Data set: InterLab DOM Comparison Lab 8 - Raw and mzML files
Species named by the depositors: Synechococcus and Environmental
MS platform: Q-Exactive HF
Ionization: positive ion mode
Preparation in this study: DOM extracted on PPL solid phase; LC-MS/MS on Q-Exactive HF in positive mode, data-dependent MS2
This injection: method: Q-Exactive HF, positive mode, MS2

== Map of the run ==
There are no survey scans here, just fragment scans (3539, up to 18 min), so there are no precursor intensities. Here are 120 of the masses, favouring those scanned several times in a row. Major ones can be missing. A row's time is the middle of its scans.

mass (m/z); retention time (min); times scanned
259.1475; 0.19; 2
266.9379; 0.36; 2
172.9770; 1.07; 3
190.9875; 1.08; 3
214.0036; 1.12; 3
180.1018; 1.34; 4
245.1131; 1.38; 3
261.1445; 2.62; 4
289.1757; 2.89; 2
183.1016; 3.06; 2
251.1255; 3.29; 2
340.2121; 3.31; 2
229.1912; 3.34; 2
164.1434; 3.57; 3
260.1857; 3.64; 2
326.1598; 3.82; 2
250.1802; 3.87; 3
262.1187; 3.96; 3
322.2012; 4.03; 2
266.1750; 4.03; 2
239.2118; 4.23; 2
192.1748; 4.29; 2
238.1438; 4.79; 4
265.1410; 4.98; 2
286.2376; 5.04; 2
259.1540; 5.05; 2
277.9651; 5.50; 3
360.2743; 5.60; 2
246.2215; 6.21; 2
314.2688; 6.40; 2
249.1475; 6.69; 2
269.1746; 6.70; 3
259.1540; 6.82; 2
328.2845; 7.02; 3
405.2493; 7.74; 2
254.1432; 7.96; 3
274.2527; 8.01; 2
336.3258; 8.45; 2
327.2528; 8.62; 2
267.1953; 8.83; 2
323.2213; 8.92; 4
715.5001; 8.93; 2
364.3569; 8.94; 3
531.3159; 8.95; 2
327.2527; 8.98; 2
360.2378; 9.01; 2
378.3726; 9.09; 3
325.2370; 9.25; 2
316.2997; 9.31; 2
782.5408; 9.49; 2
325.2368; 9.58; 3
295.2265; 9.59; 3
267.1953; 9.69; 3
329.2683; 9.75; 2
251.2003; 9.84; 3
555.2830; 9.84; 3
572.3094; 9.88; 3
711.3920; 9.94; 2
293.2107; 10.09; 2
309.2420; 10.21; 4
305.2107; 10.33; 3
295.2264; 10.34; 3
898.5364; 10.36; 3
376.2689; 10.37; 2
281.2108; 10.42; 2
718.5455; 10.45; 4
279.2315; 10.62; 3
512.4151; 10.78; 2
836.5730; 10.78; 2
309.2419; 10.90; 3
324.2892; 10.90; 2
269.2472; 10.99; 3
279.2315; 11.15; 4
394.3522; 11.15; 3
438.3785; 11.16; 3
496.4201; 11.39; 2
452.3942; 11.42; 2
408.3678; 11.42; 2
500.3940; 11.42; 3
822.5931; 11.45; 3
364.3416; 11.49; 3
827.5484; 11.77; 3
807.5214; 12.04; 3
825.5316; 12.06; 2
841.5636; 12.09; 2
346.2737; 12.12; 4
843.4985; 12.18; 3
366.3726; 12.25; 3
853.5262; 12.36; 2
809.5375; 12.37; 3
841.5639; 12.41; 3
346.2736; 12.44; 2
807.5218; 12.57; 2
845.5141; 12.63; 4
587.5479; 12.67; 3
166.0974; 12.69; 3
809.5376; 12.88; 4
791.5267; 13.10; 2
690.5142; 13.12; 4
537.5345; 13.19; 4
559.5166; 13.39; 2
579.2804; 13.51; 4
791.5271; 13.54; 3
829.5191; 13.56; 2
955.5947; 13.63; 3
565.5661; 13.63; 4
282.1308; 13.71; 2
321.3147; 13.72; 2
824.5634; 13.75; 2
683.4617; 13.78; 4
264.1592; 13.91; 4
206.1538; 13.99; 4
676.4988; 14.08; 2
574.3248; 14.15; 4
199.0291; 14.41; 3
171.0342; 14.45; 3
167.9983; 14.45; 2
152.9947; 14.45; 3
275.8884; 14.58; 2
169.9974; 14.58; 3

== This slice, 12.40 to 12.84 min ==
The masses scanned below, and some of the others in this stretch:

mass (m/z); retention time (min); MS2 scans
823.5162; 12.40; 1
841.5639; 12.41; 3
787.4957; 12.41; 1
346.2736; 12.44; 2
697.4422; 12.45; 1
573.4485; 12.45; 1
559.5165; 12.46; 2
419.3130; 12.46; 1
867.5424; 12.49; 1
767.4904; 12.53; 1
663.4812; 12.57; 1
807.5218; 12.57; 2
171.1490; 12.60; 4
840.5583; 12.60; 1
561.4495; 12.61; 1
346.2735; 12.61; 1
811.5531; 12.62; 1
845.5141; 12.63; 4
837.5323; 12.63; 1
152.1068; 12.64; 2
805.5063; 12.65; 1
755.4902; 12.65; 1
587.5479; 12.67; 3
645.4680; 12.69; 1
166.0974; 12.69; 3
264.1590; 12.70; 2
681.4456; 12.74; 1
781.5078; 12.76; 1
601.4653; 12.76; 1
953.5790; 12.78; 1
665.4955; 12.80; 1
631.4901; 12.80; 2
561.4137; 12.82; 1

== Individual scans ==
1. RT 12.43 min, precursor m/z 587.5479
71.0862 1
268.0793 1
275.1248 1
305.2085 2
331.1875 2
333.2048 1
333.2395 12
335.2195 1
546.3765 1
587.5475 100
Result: Ion formula probably C36H72N2NaO2+. Another ion of the same compound would help confirm this.

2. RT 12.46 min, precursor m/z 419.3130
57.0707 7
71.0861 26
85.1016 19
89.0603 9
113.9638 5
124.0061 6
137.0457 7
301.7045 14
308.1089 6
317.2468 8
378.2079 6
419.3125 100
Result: Assigned ions: 85.1016 C6H13+, 71.0861 C5H11+. Ion formula probably C24H44NaO4+. Confidence 0.50.

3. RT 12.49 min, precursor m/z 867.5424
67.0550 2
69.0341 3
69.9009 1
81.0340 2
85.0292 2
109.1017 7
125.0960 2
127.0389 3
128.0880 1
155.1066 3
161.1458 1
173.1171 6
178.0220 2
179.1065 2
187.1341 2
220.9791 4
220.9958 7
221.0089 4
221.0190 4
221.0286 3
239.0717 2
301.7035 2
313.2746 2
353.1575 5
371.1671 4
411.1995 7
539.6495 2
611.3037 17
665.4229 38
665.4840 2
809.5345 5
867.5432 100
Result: No formula scored well. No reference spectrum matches.

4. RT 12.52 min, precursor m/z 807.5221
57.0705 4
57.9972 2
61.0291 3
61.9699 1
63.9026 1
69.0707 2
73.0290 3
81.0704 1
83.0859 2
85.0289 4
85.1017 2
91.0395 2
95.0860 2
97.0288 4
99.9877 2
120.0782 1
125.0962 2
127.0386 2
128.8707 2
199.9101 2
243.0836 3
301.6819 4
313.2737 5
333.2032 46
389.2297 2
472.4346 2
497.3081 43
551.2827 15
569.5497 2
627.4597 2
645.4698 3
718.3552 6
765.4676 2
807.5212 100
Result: Assigned ions: 497.3081 C25H46NaO8+, 333.2032 C18H30NaO4+. Ion formula probably C43H76NaO12+. Confidence 0.69.

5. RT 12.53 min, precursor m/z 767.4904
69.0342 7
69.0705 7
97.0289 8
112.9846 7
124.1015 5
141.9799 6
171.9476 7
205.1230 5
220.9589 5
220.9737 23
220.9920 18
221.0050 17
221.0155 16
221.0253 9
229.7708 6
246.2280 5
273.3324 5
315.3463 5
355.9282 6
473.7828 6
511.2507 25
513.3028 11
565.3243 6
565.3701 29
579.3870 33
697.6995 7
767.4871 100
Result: No formula scored well. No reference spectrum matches.

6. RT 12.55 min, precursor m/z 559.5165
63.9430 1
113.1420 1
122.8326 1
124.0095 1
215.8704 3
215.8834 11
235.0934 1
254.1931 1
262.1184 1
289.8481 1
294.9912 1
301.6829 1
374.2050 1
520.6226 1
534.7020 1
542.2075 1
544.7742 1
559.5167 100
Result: Reads as inorganic or metal-containing ion. Confidence 0.65.

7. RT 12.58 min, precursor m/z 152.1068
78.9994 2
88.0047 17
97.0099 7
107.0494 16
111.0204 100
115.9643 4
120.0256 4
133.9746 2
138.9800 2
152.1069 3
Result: Neutral losses: C2H7N to 107.0494. Ion formula probably C9H14NO+. Some main peaks are unassigned, so the spectrum may be mixed.

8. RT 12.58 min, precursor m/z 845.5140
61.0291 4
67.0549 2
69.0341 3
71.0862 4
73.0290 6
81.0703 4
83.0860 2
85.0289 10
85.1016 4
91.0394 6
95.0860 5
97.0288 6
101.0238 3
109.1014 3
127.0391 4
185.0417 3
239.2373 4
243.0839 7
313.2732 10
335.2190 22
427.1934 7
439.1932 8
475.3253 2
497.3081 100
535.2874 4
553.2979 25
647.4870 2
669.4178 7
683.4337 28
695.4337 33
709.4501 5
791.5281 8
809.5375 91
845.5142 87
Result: No formula scored well. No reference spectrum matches.

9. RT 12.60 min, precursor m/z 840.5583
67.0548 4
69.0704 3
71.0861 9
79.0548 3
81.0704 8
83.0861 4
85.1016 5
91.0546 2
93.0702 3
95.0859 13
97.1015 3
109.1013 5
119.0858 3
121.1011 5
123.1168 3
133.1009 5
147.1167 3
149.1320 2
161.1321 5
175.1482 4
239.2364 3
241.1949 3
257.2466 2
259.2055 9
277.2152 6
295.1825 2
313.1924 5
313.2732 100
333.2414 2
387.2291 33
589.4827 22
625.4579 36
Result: No formula scored well. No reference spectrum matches.

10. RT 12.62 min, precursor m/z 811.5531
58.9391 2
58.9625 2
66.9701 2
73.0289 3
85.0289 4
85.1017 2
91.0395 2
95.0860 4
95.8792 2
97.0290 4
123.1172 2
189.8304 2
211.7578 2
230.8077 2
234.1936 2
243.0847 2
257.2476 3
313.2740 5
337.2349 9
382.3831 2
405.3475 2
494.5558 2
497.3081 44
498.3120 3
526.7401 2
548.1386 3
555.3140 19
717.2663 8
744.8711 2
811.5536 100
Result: No formula scored well. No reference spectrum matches.

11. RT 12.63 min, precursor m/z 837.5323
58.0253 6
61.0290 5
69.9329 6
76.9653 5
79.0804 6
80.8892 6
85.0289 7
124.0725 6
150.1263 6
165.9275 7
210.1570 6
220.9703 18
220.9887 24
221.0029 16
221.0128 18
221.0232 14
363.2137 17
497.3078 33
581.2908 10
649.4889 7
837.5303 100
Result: No formula scored well. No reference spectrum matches.

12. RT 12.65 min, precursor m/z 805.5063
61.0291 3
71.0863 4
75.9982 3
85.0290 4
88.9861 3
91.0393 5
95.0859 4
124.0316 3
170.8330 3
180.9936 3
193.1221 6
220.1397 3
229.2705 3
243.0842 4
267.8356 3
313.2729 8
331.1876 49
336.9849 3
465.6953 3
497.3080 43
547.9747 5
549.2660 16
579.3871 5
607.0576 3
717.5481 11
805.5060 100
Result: Assigned ions: 579.3871 C31H56NaO8+, 497.3080 C25H46NaO8+, 331.1876 C18H28NaO4+, 193.1221 C12H17O2+, 91.0393 C3H7O3+, 85.0290 C4H5O2+. Ion C43H74NaO12+, likely [M+Na]+ of C43H74O12; structure open. Confidence 0.89.

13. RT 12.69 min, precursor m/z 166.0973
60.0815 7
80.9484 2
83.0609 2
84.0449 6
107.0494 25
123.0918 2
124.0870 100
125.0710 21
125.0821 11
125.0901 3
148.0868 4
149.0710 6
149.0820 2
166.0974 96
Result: Fragments: 124.0870 C6H10N3+, 107.0494 C7H7O+. Ion C8H12N3O+, likely [M+H]+ of C8H11N3O; structure open. Confidence 0.87.
Candidates for C8H11N3O [M+H]+, with the chance of each: N-(2,5-dimethylpyrimidin-4-yl)acetamide, CC(=O)Nc1nc(C)ncc1C (in silico), p=0.09 | CC(=O)Nc1cnc(C)nc1C (in silico), p=0.04 | CC(=O)Nc1nc(C)cnc1C (in silico), p=0.04 | something else, p=0.83

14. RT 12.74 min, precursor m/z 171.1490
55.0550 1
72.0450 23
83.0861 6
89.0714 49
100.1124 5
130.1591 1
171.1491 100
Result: Fragment formulas: 89.0714 C3H9N2O+, 72.0450 C3H6NO+. Ion C9H19N2O+, likely [M+H]+ of C9H18N2O; structure open. Confidence 0.90.
Candidates for C9H18N2O [M+H]+, with the chance of each: 3-Cyclohexyl-1,1-dimethylurea, CN(C)C(=O)NC1CCCCC1, p=0.28 | something else, p=0.72

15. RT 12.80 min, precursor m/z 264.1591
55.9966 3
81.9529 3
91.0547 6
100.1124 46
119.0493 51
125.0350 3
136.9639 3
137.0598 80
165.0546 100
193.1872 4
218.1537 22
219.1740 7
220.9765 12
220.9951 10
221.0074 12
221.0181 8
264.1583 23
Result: Assigned ions: 165.0546 C9H9O3+, 137.0598 C8H9O2+, 119.0493 C8H7O+. Ion C15H22NO3+, likely [M+H]+ of C15H21NO3; structure open. Confidence 0.98. Class: Carboxylic acids and derivatives.
Candidates for C15H21NO3 [M+H]+, with the chance of each: 2-(cyclohexylamino)-2-(4-hydroxyphenyl)propanoic acid, CC(NC1CCCCC1)(C(=O)O)c1ccc(O)cc1, p=0.21 | something else, p=0.79

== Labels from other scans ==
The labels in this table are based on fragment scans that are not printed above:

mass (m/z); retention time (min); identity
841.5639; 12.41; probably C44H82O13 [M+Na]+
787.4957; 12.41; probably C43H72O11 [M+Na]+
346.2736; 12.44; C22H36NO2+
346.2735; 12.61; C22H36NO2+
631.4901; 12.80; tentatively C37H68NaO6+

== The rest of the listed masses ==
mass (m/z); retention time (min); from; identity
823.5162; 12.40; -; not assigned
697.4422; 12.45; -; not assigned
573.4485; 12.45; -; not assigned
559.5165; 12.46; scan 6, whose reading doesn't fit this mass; not assigned
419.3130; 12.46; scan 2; tentatively C24H44NaO4+
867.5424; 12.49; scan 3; not assigned
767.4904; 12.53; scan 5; not assigned
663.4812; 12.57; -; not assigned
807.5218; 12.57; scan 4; tentatively C43H76NaO12+
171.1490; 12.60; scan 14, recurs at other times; probably C9H18N2O [M+H]+ (perhaps background, or a peak's tail)
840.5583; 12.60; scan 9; not assigned
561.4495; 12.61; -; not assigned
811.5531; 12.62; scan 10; not assigned
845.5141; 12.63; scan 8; not assigned
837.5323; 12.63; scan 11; not assigned
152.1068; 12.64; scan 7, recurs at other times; tentatively C9H14NO+ (the spectrum may be mixed) (perhaps background, or a peak's tail)
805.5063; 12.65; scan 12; probably C43H74O12 [M+Na]+
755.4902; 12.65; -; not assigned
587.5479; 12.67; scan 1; tentatively C36H72N2NaO2+
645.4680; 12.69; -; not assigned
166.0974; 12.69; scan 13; probably C8H11N3O [M+H]+
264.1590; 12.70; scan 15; probably C15H21NO3 [M+H]+
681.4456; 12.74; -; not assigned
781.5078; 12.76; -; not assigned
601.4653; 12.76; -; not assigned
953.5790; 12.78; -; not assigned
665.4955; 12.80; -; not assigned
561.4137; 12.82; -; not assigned